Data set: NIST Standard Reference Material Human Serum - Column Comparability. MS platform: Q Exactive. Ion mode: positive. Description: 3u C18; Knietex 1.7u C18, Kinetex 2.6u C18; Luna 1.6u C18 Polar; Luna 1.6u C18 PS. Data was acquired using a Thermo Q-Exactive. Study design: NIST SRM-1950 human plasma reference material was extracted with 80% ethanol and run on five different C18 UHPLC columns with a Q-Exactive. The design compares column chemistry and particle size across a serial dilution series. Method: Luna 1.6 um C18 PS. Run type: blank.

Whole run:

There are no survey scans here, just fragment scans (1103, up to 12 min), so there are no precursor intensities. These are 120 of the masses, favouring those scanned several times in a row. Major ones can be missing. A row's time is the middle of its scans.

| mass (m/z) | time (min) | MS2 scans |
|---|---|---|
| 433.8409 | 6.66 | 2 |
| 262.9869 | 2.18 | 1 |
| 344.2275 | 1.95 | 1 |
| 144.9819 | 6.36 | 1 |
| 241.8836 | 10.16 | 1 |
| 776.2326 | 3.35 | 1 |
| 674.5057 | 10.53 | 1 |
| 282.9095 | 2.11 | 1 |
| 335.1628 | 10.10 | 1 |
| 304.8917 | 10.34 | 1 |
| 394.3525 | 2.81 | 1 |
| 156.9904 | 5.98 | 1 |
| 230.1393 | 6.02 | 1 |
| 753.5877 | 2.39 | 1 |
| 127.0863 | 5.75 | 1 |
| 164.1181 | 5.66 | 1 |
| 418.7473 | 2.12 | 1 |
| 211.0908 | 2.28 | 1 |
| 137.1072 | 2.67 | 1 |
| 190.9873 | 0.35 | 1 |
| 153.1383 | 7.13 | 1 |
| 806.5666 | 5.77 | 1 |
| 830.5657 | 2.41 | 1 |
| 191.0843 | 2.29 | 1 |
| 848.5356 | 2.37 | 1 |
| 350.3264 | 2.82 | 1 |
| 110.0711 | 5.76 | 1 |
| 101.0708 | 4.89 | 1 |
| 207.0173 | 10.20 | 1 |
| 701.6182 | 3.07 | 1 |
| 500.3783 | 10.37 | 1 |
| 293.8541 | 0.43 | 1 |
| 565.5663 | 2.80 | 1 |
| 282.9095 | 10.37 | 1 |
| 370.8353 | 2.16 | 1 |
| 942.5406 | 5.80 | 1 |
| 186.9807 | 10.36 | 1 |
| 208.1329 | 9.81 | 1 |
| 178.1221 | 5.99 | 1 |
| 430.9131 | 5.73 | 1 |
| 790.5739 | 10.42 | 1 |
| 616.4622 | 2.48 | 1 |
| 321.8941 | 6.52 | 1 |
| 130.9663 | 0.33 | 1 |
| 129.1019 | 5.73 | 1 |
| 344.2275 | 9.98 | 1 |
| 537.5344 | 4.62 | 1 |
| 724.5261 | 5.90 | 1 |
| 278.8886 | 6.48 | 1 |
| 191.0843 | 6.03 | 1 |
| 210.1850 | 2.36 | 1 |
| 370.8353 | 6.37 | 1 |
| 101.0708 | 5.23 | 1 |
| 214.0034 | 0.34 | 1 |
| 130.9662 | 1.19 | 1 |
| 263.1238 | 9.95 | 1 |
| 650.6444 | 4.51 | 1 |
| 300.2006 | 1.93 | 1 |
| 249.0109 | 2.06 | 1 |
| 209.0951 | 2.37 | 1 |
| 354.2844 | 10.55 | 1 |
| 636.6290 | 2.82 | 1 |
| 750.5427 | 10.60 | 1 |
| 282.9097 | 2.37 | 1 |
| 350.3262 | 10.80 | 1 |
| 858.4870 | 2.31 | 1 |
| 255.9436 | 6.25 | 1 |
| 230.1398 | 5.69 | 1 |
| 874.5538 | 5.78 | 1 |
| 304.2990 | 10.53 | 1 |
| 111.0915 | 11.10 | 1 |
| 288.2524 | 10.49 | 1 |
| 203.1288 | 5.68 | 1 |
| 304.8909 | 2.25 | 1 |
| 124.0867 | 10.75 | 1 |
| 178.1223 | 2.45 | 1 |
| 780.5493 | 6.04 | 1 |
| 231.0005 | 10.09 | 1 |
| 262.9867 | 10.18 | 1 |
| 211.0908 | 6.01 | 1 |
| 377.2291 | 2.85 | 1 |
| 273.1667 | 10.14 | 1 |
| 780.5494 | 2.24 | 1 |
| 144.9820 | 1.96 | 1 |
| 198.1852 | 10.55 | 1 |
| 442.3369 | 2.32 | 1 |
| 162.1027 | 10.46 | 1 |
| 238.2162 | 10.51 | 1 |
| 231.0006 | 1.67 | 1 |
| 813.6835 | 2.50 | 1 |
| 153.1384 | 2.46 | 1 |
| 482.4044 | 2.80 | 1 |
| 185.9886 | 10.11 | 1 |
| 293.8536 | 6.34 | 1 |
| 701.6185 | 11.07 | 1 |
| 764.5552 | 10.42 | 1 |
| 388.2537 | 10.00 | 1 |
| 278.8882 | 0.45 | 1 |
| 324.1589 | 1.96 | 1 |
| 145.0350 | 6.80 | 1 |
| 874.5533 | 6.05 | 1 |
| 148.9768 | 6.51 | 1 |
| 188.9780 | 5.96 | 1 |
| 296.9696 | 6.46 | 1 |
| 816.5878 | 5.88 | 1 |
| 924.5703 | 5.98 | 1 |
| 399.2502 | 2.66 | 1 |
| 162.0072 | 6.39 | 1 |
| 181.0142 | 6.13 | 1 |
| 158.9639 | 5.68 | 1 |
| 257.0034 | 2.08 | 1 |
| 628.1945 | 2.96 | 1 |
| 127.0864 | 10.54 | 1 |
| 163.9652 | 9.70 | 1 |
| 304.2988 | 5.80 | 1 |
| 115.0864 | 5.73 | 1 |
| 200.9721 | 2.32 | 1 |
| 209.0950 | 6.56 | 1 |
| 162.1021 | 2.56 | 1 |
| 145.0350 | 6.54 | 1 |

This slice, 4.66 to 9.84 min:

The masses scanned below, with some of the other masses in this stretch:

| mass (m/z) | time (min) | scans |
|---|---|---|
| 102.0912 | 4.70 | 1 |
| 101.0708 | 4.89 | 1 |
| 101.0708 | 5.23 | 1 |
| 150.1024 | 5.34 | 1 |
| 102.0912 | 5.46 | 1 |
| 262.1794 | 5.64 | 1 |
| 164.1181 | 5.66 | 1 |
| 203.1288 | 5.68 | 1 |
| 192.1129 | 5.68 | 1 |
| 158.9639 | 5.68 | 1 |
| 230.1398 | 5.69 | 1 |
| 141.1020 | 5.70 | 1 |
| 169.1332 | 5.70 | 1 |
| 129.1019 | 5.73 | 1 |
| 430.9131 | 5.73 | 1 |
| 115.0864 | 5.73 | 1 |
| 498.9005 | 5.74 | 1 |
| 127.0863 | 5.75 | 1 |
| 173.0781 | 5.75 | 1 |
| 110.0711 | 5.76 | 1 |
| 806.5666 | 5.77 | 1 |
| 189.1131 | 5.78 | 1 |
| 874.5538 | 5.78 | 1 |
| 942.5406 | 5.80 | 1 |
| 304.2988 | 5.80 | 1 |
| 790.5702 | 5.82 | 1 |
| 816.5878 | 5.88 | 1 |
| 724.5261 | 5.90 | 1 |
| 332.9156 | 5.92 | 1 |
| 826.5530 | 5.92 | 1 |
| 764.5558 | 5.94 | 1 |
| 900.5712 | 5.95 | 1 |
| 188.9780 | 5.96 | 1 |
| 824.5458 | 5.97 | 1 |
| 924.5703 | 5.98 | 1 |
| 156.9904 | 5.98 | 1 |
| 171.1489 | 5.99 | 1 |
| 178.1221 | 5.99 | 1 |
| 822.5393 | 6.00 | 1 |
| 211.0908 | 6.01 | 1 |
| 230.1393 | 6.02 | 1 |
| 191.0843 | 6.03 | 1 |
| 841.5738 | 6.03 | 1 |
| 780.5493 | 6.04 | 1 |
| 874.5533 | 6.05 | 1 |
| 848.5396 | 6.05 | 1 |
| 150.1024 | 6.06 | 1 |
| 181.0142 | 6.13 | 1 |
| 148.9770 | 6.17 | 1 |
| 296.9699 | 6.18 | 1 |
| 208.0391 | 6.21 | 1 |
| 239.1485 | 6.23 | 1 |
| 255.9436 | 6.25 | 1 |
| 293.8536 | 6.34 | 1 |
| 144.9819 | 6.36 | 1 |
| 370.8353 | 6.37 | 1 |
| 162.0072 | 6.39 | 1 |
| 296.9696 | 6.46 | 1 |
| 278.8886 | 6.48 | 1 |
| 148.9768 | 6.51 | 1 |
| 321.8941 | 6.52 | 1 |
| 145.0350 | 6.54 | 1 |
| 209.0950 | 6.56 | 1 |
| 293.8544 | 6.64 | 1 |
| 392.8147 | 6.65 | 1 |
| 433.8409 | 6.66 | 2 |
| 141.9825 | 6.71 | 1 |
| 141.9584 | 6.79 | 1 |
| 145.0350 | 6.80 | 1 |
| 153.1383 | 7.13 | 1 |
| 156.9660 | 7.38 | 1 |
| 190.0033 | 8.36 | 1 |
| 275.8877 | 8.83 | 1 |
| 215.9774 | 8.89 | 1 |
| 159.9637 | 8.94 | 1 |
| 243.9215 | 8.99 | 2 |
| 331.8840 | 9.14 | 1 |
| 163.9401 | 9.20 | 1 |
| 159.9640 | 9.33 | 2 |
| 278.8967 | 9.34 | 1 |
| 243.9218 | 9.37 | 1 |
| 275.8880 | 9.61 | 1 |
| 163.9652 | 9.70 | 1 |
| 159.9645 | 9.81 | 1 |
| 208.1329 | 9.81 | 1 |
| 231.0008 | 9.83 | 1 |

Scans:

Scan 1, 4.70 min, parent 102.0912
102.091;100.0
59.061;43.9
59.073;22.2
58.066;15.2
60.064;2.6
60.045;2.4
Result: The ion is C5H12NO+.

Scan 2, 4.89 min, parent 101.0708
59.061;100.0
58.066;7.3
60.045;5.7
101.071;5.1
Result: Likely formula C4H8N2O ([M+H]+, ion C4H9N2O+). Likely class: Carboxylic acids and derivatives.
Chance of each structure for C4H8N2O [M+H]+: 10% N-(1-aminoethylidene)acetamide, CC(=O)N=C(C)N | 5% N-(methyliminomethyl)acetamide, CN=CNC(C)=O | 85% none of these
Peak assignments: 58.066 C3H8N+ | 59.061 C2H7N2+ | 60.045 C2H6NO+ | 101.071 C4H9N2O+ precursor

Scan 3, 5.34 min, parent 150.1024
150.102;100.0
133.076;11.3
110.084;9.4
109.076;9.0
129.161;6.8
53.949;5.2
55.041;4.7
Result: The ion is C8H12N3+.
Peak assignments: 109.076 C6H9N2+ | 133.076 C8H9N2+ | 150.102 C8H12N3+ precursor

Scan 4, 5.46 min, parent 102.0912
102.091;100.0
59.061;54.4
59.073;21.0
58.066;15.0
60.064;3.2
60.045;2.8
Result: The ion is C5H12NO+.

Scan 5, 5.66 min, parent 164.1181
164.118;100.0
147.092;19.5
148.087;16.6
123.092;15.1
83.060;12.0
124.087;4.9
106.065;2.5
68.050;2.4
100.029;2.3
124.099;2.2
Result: The ion is C9H14N3+.
Peak assignments: 68.050 C4H6N+ | 83.060 C4H7N2+ | 106.065 C7H8N+ | 123.092 C7H11N2+ | 124.087 C6H10N3+ | 147.092 C9H11N2+ | 148.087 C8H10N3+ | 164.118 C9H14N3+ precursor

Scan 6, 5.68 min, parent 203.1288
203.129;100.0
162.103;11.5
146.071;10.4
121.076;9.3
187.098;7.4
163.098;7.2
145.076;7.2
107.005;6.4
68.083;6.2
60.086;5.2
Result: The ion is C11H15N4+.
Peak assignments: 121.076 C7H9N2+ | 145.076 C9H9N2+ | 146.071 C8H8N3+ | 162.103 C9H12N3+ | 163.098 C8H11N4+ | 187.098 C10H11N4+ | 203.129 C11H15N4+ precursor

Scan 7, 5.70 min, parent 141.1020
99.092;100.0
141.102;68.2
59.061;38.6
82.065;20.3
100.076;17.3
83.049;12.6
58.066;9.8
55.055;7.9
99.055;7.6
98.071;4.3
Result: The ion is C7H13N2O+.
Peak assignments: 55.055 C4H7+ | 58.066 C3H8N+ | 59.061 C2H7N2+ | 82.065 C5H8N+ | 83.049 C5H7O+ | 99.055 C4H7N2O+ | 99.092 C5H11N2+ | 100.076 C5H10NO+ | 141.102 C7H13N2O+ precursor

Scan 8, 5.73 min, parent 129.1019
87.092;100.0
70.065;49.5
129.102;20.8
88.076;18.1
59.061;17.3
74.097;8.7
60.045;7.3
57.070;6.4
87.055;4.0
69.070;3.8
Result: Likely formula C6H12N2O ([M+H]+, ion C6H13N2O+).
Chance of each structure for C6H12N2O [M+H]+: 11% N-butanimidoylacetamide, CCCC(=N)NC(C)=O | 3% CCN=C(C)NC(C)=O (in silico) | 86% none of these
Peak assignments: 57.070 C4H9+ | 59.061 C2H7N2+ | 60.045 C2H6NO+ | 70.065 C4H8N+ | 74.097 C4H12N+ | 87.092 C4H11N2+ | 88.076 C4H10NO+ | 129.102 C6H13N2O+ precursor

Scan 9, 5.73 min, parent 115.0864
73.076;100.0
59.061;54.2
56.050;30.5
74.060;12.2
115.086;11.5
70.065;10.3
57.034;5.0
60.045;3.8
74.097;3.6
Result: Likely formula C5H10N2O ([M+H]+, ion C5H11N2O+).
Chance of each structure for C5H10N2O [M+H]+: 12% N-(1-aminopropylidene)acetamide, CCC(N)=NC(C)=O | 5% N-ethanimidoyl-N-methylacetamide, CC(=N)N(C)C(C)=O | 83% none of these
Peak assignments: 56.050 C3H6N+ | 57.034 C3H5O+ | 59.061 C2H7N2+ | 70.065 C4H8N+ | 73.076 C3H9N2+ | 74.060 C3H8NO+ | 115.086 C5H11N2O+ precursor

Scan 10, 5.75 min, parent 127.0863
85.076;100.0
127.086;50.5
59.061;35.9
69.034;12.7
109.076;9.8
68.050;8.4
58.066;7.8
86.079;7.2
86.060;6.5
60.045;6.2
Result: The ion is C6H11N2O+.
Peak assignments: 58.066 C3H8N+ | 59.061 C2H7N2+ | 60.045 C2H6NO+ | 68.050 C4H6N+ | 69.034 C4H5O+ | 85.076 C4H9N2+ | 86.060 C4H8NO+ | 109.076 C6H9N2+ | 127.086 C6H11N2O+ precursor

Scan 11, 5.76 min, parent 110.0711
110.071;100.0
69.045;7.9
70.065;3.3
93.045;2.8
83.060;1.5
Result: The ion is C5H8N3+.
Peak assignments: 69.045 C3H5N2+ | 70.065 C4H8N+ | 83.060 C4H7N2+ | 93.045 C5H5N2+ | 110.071 C5H8N3+ precursor

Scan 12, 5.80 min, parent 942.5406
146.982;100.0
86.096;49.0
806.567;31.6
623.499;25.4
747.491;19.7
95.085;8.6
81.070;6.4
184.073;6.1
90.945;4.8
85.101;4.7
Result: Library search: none. Formula: undetermined.

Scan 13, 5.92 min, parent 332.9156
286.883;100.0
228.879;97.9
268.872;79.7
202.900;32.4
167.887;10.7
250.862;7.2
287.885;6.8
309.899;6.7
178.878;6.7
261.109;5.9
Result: Reads as inorganic or metal-containing ion.

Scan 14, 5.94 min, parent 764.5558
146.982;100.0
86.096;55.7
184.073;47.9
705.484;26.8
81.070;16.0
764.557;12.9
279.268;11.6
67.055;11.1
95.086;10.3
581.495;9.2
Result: Tentative composition C42H80NNaO7P+. Likely class: Glycerophospholipids.
Peak assignments: 67.055 C5H7+ | 81.070 C6H9+ | 86.096 C5H12N+ | 95.086 C7H11+ | 146.982 C2H5NaO4P+ | 279.268 C19H35O+ | 581.495 C39H65O3+ | 705.484 C39H71NaO7P+ | 764.557 C42H80NNaO7P+ precursor

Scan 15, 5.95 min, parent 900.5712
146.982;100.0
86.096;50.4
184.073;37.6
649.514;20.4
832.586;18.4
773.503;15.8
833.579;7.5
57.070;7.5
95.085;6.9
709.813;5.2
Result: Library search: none. Formula: undetermined.

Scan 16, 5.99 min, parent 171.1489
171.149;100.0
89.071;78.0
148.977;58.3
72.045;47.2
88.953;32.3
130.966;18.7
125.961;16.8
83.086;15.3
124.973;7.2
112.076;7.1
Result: The ion is C9H19N2O+.
Chance of each structure for C9H18N2O [M+H]+: 37% 3-Cyclohexyl-1,1-dimethylurea, CN(C)C(=O)NC1CCCCC1 | 63% none of these
Peak assignments: 72.045 C3H6NO+ | 83.086 C6H11+ | 89.071 C3H9N2O+ | 112.076 C6H10NO+ | 171.149 C9H19N2O+ precursor

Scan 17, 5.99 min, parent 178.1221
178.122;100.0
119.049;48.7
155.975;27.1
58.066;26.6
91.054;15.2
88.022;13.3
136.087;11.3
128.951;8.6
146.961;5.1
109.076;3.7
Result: The ion is C11H16NO+.
Chance of each structure for C11H16NO [M]+: 23% trimethyl(phenacyl)azanium, C[N+](C)(C)CC(=O)c1ccccc1 | 18% (3-formylphenyl)methyl-trimethylazanium, C[N+](C)(C)Cc1cccc(C=O)c1 | 17% (2-formylphenyl)methyl-trimethylazanium, C[N+](C)(C)Cc1ccccc1C=O | 4% (4-formylphenyl)methyl-trimethylazanium, C[N+](C)(C)Cc1ccc(C=O)cc1 | 38% none of these
Peak assignments: 58.066 C3H8N+ | 91.054 C7H7+ | 119.049 C8H7O+ | 178.122 C11H16NO+ precursor

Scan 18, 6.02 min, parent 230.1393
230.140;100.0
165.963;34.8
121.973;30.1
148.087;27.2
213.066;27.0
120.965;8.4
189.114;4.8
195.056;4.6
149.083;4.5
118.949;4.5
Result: Tentative composition C12H16N5+. This scan alone may not settle the call.

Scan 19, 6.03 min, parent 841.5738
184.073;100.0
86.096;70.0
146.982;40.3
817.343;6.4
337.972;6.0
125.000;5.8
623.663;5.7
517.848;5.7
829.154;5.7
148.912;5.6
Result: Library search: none. Formula: undetermined.

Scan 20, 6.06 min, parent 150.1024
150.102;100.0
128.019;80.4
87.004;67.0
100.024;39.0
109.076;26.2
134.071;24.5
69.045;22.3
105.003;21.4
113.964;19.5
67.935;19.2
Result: The ion is C8H12N3+. This scan alone may not settle the call. Much of the strong signal is not assigned to this ion.

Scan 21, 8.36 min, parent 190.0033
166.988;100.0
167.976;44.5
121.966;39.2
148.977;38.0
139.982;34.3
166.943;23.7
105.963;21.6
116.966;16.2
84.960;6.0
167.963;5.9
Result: Reads as inorganic or metal-containing ion.

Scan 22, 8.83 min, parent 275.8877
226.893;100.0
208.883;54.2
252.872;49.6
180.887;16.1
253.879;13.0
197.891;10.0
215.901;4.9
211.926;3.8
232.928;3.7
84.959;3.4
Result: Reads as inorganic or metal-containing ion.

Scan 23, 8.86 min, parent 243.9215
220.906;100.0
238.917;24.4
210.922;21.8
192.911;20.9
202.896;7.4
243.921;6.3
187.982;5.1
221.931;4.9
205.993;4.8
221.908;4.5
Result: Reads as inorganic or metal-containing ion.

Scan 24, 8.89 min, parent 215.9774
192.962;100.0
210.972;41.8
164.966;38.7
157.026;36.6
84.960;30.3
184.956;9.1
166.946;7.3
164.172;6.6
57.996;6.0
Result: Reads as inorganic or metal-containing ion.

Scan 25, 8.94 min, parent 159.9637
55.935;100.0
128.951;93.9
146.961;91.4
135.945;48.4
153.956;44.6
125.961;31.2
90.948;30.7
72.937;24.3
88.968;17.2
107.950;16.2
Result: Reads as inorganic or metal-containing ion.

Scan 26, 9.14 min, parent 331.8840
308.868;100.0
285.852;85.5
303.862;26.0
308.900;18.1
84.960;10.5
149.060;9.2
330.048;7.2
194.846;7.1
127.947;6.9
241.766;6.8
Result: Reads as inorganic or metal-containing ion.

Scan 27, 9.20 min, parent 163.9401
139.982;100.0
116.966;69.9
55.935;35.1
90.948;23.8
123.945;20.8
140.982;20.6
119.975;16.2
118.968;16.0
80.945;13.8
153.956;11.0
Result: Reads as inorganic or metal-containing ion.

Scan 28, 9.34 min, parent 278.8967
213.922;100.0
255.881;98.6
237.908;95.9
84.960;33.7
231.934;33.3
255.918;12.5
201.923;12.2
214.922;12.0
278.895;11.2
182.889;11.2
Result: Reads as inorganic or metal-containing ion.

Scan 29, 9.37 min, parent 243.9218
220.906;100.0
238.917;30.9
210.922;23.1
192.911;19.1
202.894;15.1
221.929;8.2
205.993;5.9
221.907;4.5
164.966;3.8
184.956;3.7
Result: Reads as inorganic or metal-containing ion.

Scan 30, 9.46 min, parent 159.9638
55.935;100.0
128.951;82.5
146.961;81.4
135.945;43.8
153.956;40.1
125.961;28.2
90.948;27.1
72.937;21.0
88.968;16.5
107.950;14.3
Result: Reads as inorganic or metal-containing ion.

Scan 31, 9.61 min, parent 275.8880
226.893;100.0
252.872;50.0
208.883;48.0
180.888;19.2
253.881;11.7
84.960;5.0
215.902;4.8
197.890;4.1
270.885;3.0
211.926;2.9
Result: Reads as inorganic or metal-containing ion.

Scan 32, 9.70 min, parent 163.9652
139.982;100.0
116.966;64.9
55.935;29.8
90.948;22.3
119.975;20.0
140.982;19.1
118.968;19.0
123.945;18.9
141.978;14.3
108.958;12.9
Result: Reads as inorganic or metal-containing ion.

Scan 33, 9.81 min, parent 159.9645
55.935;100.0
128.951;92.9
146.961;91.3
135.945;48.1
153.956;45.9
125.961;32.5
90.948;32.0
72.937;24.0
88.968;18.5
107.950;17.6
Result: Reads as inorganic or metal-containing ion.

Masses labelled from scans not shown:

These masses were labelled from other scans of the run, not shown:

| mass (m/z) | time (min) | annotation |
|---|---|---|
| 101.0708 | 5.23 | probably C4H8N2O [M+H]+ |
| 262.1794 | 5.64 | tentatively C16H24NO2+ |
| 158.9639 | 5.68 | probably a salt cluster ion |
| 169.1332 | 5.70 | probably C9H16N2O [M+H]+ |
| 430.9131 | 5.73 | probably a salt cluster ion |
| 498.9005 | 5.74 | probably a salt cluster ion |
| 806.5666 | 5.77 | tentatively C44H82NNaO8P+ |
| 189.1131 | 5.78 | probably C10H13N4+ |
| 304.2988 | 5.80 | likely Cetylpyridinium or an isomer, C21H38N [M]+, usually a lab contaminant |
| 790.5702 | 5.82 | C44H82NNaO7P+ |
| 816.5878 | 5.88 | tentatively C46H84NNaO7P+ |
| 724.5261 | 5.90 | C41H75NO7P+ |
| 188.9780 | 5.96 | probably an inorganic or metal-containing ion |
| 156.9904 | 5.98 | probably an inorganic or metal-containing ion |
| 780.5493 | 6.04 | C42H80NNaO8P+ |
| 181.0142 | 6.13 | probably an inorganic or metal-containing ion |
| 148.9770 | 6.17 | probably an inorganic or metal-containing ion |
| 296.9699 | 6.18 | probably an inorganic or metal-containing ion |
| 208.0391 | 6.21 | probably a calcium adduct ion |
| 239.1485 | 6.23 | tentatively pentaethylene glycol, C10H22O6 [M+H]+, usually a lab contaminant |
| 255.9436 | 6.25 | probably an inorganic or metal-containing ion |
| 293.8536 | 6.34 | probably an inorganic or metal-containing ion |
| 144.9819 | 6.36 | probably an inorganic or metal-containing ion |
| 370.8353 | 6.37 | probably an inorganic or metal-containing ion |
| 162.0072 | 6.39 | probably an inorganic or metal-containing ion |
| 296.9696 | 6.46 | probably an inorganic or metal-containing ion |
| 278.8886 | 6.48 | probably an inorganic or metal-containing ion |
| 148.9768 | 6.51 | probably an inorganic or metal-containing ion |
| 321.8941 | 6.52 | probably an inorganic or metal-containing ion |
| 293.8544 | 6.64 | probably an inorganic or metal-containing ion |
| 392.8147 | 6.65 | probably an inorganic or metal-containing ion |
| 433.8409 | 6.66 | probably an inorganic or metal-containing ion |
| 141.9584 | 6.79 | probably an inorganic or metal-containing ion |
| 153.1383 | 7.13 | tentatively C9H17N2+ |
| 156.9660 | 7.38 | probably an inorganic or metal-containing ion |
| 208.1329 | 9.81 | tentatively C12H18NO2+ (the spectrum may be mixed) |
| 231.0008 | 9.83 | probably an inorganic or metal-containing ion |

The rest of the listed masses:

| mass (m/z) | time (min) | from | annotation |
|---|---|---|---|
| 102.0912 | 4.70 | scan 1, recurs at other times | probably C5H12NO+ (perhaps background, or a peak's tail) |
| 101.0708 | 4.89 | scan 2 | probably C4H8N2O [M+H]+ |
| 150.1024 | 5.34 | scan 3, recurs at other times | C8H12N3+ (perhaps background, or a peak's tail) |
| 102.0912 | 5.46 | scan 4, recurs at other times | probably C5H12NO+ (perhaps background, or a peak's tail) |
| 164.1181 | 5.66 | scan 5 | C9H14N3+ |
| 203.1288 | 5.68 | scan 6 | C11H15N4+ |
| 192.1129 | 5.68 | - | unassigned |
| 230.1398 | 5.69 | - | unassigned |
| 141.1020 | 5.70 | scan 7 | C7H13N2O+ |
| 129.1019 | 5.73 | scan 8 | probably C6H12N2O [M+H]+ |
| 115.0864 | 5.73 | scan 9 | probably C5H10N2O [M+H]+ |
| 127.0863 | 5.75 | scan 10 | C6H11N2O+ |
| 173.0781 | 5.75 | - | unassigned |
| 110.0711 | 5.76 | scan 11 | C5H8N3+ |
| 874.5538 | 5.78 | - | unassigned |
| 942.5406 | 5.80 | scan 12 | unassigned |
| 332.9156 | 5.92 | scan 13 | probably an inorganic or metal-containing ion |
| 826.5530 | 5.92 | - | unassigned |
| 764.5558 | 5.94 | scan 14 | tentatively C42H80NNaO7P+ |
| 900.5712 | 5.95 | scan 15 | unassigned |
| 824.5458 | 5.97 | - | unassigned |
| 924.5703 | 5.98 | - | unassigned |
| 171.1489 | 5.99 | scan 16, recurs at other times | C9H19N2O+ (perhaps background, or a peak's tail) |
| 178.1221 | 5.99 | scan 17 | C11H16NO+ |
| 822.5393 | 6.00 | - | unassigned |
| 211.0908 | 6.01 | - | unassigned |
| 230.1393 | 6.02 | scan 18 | tentatively C12H16N5+ |
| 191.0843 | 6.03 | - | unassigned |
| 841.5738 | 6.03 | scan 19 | unassigned |
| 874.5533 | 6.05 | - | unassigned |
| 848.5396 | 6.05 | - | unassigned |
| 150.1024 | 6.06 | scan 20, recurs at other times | probably C8H12N3+ (the spectrum may be mixed) (perhaps background, or a peak's tail) |
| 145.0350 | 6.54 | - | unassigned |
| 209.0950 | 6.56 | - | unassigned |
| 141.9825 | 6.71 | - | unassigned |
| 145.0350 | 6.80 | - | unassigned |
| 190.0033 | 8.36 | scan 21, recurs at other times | probably an inorganic or metal-containing ion (perhaps background, or a peak's tail) |
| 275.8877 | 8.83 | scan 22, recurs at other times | probably an inorganic or metal-containing ion (perhaps background, or a peak's tail) |
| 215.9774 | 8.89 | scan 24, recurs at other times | probably an inorganic or metal-containing ion (perhaps background, or a peak's tail) |
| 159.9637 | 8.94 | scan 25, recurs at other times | probably an inorganic or metal-containing ion (perhaps background, or a peak's tail) |
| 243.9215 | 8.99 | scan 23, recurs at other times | probably an inorganic or metal-containing ion (perhaps background, or a peak's tail) |
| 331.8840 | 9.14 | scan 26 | probably an inorganic or metal-containing ion |
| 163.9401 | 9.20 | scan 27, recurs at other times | probably an inorganic or metal-containing ion (perhaps background, or a peak's tail) |
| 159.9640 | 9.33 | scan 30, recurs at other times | probably an inorganic or metal-containing ion (perhaps background, or a peak's tail) |
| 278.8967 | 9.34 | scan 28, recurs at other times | probably an inorganic or metal-containing ion (perhaps background, or a peak's tail) |
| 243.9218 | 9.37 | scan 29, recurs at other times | probably an inorganic or metal-containing ion (perhaps background, or a peak's tail) |
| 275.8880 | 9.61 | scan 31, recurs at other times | probably an inorganic or metal-containing ion (perhaps background, or a peak's tail) |
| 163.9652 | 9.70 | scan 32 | probably an inorganic or metal-containing ion |
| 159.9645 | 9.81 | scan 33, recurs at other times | probably an inorganic or metal-containing ion (perhaps background, or a peak's tail) |